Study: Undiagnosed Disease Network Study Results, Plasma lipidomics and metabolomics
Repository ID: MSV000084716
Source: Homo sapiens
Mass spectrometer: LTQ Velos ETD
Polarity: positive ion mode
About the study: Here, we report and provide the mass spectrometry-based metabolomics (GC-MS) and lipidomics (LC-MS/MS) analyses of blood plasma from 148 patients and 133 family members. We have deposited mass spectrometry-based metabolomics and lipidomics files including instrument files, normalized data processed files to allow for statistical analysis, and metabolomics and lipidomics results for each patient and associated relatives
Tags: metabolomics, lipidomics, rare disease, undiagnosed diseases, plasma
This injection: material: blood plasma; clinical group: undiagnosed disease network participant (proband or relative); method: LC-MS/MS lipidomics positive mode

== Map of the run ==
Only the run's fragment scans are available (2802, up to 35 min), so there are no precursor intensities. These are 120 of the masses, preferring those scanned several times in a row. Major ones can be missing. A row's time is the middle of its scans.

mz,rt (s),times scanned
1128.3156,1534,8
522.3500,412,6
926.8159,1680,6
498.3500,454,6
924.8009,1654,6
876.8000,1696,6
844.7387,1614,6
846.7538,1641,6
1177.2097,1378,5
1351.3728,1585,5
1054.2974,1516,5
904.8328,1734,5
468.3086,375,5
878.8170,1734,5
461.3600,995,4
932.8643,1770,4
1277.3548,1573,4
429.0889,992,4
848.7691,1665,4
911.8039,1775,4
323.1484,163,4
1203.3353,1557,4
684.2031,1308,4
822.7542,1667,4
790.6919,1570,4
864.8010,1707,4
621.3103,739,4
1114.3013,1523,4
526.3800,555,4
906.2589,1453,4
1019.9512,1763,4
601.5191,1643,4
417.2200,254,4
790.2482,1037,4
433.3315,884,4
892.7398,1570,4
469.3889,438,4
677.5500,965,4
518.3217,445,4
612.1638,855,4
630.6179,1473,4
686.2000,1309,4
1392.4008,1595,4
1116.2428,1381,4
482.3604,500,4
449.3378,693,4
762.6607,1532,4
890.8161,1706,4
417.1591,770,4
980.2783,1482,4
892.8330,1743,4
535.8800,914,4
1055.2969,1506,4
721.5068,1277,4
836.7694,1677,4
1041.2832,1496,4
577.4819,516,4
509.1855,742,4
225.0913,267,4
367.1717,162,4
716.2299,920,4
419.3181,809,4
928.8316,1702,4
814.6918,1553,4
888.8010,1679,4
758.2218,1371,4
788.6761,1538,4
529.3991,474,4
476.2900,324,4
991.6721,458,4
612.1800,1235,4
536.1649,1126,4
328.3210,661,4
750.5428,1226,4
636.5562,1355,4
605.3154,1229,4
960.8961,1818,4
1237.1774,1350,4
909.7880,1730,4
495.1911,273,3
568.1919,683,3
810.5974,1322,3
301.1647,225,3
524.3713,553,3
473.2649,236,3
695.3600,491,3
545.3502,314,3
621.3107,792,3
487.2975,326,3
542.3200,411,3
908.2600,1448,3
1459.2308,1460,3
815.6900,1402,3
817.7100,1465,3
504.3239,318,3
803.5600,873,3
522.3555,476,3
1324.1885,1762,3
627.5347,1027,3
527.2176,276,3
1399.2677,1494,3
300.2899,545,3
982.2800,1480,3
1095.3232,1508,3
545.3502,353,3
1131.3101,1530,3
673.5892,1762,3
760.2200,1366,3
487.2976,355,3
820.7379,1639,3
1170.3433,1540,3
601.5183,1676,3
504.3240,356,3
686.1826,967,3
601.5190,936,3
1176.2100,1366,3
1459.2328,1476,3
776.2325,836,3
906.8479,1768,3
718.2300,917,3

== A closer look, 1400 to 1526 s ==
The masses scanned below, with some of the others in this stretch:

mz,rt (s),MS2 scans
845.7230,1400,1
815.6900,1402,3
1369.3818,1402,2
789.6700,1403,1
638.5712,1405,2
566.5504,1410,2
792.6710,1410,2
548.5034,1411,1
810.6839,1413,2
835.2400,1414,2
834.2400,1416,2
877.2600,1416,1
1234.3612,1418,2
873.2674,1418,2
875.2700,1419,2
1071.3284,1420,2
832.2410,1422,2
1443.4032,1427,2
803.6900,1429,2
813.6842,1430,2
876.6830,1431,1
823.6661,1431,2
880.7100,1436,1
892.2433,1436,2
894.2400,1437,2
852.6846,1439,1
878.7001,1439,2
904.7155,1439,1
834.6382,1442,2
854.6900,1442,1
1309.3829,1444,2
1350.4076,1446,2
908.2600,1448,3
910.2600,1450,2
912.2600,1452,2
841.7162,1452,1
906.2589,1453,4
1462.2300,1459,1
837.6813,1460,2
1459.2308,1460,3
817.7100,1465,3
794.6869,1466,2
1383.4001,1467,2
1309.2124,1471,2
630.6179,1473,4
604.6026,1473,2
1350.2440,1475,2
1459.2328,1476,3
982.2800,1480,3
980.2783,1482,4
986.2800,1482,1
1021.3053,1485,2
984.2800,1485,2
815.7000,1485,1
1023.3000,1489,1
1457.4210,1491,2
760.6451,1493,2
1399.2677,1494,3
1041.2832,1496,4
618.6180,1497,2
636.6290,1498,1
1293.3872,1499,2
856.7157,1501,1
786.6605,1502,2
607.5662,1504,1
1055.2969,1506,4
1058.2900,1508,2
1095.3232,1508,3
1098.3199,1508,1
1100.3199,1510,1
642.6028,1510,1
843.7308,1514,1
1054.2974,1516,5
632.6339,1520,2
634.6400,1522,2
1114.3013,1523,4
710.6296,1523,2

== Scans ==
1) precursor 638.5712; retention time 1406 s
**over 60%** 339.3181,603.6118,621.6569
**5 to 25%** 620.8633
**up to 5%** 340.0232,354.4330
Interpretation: Ion formula probably C39H76NO5+. A better scan would help confirm this. Some main peaks are unassigned, so the spectrum may be mixed.

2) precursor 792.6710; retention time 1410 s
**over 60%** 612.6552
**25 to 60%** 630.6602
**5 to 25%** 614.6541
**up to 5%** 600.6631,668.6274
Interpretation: Probably HexCer 42:2;O2, C48H91NO8, as [M+H-H2O]+. A better scan would help confirm this. Estimated probability 0.76.

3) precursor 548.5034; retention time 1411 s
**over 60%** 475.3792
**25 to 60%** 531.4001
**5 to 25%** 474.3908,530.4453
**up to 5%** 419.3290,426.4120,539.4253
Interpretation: The ion is C35H66NO3+. A better scan would help confirm this. Some main peaks are unassigned, so the spectrum may be mixed.

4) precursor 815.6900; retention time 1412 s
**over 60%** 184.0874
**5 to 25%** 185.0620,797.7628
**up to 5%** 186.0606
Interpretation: Probably SM 42:2;O2, C47H93N2O6P, as [M+H]+. The selected precursor is its M+2 isotope peak. Estimated probability 0.72.

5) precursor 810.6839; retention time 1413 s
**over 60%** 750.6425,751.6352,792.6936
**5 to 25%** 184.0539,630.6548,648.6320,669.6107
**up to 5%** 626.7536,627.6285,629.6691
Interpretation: Ion formula probably C48H92NO8+. A better scan would help confirm this.

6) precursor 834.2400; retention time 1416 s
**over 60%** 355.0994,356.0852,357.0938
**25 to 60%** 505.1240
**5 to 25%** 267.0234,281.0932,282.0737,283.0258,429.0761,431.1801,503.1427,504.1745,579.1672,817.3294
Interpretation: Likely siloxane background ion. A better scan would help confirm this. Estimated probability 0.93.

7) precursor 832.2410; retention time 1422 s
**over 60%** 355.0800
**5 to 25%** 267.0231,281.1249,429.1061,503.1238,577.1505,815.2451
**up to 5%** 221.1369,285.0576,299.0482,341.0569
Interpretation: Likely siloxane background ion. A better scan would help confirm this. Estimated probability 0.93.

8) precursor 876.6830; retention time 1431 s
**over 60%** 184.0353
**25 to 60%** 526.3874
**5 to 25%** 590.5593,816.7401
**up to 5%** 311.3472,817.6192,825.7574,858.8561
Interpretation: Ion formula probably C52H95NO7P+. A better scan would help confirm this.

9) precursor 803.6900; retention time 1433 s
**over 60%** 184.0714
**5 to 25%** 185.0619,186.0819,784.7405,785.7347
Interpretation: Ion formula probably C46H94N2O6P+. The selected precursor is its M+2 isotope peak.

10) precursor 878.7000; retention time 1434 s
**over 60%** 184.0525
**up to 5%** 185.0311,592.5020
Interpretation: C52H97NO7P+; most likely C52H96NO7P as [M+H]+. No structure assigned. A better scan would help confirm this. Estimated probability 0.78.

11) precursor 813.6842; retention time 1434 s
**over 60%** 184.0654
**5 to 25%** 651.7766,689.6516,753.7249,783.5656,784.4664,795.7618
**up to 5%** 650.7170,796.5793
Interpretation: C47H94N2O6P+; most likely C47H93N2O6P as [M+H]+. No structure assigned. Estimated probability 0.83. Class: Sphingolipids.

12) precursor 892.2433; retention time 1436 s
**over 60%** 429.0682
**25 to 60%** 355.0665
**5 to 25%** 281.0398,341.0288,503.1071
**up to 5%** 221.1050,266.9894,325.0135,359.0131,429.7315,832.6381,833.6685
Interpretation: Likely siloxane background ion. A better scan would help confirm this. Estimated probability 0.93.

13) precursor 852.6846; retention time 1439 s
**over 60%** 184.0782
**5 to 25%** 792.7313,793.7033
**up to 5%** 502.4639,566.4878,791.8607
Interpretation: Ion formula probably C50H95NO7P+. A better scan would help confirm this.

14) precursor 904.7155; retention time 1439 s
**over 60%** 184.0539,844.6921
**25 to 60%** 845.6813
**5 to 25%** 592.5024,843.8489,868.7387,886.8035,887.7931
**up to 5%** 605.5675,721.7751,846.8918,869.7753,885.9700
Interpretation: Ion formula probably C54H99NO7P+. A better scan would help confirm this.

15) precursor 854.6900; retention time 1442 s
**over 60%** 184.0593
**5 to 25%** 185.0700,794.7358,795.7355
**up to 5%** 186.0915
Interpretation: Ion formula probably C50H95NO7P+. The selected precursor is its M+2 isotope peak.

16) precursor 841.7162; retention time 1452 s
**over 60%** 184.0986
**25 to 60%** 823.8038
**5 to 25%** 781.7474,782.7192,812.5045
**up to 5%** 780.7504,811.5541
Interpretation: Ion formula probably C49H98N2O6P+. A better scan would help confirm this.

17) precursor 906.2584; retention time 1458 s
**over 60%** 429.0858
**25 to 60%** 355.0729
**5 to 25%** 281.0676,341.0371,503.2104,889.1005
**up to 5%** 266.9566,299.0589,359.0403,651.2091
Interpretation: Likely siloxane background ion. A better scan would help confirm this. Estimated probability 0.93.

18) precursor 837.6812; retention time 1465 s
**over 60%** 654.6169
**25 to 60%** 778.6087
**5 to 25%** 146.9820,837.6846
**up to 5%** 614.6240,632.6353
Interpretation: Probably SM 42:1;O2, C47H95N2O6P, as [M+Na]+. Estimated probability 0.83.
Annotated peaks: 146.9820: C2H5NaO4P+; 778.6087: C44H86NNaO6P+; 837.6846: C47H95N2NaO6P+ precursor

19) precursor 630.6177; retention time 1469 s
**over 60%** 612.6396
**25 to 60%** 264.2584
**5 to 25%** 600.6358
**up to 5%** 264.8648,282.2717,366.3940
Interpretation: The ion is C42H80NO2+. A better scan would help confirm this. Some main peaks are unassigned, so the spectrum may be mixed.

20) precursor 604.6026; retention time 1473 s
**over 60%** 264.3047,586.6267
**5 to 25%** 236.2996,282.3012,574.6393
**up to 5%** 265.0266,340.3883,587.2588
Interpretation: Ion formula probably C40H78NO2+. A better scan would help confirm this. Some main peaks are unassigned, so the spectrum may be mixed.

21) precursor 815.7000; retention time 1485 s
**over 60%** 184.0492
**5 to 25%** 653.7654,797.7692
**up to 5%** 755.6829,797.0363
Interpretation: A weak lead: SM 42:1;O2, C47H95N2O6P, [M+H]+. Estimated probability 0.59.

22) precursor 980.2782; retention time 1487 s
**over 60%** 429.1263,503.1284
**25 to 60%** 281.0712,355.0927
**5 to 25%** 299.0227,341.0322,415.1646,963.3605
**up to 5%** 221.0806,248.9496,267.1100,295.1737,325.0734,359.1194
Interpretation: C45H51NNaO22+; most likely C45H51NO22 as [M+Na]+. No structure assigned. A better scan would help confirm this. Estimated probability 0.92.
Annotated peaks: 341.0322: C8H14NaO13+; 359.1194: C12H23O12+; 503.1284: C35H19O4+

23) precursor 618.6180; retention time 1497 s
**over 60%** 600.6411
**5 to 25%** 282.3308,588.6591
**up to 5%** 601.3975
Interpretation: Likely inorganic or metal-containing ion. Estimated probability 0.80.

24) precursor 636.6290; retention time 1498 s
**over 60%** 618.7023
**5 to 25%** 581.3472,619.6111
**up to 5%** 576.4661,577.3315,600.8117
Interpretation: Ion formula probably C41H82NO3+. Some main peaks are unassigned, so the spectrum may be mixed.

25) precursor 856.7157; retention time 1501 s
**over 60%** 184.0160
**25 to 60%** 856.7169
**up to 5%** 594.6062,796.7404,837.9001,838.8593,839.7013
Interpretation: Probably PC O-42:2, C50H98NO7P, as [M+H]+. A better scan would help confirm this. Estimated probability 0.71.
Annotated peaks: 184.0160: C7H7NO3P+; 856.7169: C50H99NO7P+ precursor

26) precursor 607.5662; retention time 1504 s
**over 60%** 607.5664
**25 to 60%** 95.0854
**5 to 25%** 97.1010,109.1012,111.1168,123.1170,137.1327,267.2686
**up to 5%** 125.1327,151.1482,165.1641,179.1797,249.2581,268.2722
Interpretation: The ion is C39H75O4+. Estimated probability 1.00. Class: Glycerolipids.
Annotated peaks: 95.0854: C7H11+; 97.1010: C7H13+; 109.1012: C8H13+; 111.1168: C8H15+; 123.1170: C9H15+; 125.1327: C9H17+; 137.1327: C10H17+; 151.1482: C11H19+; 165.1641: C12H21+; 249.2581: C18H33+; 267.2686: C18H35O+; 607.5664: C39H75O4+ precursor

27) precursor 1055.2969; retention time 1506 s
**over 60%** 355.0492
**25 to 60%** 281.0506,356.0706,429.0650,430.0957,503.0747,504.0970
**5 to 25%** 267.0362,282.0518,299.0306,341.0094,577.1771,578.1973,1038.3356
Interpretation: Likely siloxane background ion. A better scan would help confirm this. Estimated probability 0.93.

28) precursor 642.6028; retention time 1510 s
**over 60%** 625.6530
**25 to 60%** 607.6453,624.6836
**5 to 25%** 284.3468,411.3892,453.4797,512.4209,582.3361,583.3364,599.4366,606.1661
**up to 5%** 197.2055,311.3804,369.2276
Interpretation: Ion formula probably C39H80NO5+.

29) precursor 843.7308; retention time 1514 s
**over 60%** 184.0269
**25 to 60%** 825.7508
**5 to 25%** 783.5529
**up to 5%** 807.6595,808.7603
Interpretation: The ion is C49H100N2O6P+. A better scan would help confirm this.

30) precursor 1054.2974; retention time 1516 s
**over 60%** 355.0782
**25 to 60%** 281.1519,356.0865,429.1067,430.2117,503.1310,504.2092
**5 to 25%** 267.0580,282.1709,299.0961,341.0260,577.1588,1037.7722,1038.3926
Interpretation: Likely siloxane background ion. A better scan would help confirm this. Estimated probability 0.93.

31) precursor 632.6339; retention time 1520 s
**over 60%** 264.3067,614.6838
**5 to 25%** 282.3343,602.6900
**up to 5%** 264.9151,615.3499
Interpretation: Likely inorganic or metal-containing ion. Estimated probability 0.80.

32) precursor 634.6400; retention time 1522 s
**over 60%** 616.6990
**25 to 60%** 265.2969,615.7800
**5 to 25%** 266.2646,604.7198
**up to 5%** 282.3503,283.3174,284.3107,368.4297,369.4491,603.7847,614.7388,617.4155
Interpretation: Ion formula probably C42H82NO2+. The selected precursor is its M+2 isotope peak.

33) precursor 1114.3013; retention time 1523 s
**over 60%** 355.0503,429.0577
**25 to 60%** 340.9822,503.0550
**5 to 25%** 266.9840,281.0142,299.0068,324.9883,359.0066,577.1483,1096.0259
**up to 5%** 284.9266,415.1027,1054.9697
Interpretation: Likely siloxane background ion. A better scan would help confirm this. Estimated probability 0.93.

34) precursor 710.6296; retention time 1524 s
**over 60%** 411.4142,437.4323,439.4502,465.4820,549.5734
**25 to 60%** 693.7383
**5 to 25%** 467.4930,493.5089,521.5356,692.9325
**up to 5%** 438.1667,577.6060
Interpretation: The ion is C43H84NO6+. A better scan would help confirm this.

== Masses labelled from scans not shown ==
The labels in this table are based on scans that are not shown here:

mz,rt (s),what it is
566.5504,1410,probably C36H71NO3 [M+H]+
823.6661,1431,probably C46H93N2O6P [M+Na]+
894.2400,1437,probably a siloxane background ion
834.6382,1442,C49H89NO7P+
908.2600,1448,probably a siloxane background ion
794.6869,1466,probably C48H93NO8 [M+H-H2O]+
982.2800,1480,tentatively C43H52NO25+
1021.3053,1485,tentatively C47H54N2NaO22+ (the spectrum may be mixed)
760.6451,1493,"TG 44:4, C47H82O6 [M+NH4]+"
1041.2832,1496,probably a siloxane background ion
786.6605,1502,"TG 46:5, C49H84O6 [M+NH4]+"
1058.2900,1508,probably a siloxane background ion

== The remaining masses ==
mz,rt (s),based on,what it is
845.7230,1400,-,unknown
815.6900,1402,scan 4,perhaps an isotope peak of C47H94N2O6P+
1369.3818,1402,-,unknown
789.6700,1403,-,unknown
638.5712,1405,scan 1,tentatively C39H76NO5+ (the spectrum may be mixed)
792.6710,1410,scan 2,"likely HexCer 42:2;O2, C48H91NO8 [M+H-H2O]+"
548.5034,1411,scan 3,probably C35H66NO3+ (the spectrum may be mixed)
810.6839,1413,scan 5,tentatively C48H92NO8+
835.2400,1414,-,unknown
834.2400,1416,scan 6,probably a siloxane background ion
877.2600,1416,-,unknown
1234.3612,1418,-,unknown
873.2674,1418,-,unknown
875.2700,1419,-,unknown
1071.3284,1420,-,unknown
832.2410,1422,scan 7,probably a siloxane background ion
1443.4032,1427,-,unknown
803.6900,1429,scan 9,perhaps an isotope peak of C46H94N2O6P+
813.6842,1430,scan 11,probably C47H93N2O6P [M+H]+
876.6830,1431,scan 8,tentatively C52H95NO7P+
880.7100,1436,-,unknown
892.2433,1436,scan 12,probably a siloxane background ion
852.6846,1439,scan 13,tentatively C50H95NO7P+
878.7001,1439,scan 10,probably C52H96NO7P [M+H]+
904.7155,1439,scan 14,tentatively C54H99NO7P+
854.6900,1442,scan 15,perhaps an isotope peak of C50H95NO7P+
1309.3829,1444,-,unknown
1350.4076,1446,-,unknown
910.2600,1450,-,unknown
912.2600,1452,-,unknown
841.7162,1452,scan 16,tentatively C49H98N2O6P+
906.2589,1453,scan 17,probably a siloxane background ion
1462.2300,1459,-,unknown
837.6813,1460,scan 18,"likely SM 42:1;O2, C47H95N2O6P [M+Na]+"
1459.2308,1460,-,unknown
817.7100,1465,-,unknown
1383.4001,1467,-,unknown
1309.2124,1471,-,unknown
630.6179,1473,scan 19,probably C42H80NO2+ (the spectrum may be mixed)
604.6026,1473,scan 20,tentatively C40H78NO2+ (the spectrum may be mixed)
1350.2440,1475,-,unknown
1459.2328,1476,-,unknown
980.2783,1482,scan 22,probably C45H51NO22 [M+Na]+
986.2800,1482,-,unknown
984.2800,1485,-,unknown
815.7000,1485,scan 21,"tentatively SM 42:1;O2, C47H95N2O6P [M+H]+"
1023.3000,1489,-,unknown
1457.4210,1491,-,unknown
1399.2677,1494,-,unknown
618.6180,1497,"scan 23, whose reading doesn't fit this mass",unknown
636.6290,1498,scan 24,tentatively C41H82NO3+ (the spectrum may be mixed)
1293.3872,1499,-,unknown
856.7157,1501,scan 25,"likely PC O-42:2, C50H98NO7P [M+H]+"
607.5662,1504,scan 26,C39H75O4+
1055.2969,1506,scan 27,probably a siloxane background ion
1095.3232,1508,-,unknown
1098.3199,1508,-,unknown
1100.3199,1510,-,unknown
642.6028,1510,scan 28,tentatively C39H80NO5+
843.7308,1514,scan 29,probably C49H100N2O6P+
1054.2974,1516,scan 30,probably a siloxane background ion
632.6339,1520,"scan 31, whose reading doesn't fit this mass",unknown
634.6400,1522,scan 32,perhaps an isotope peak of C42H82NO2+
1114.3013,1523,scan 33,probably a siloxane background ion
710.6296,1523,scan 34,probably C43H84NO6+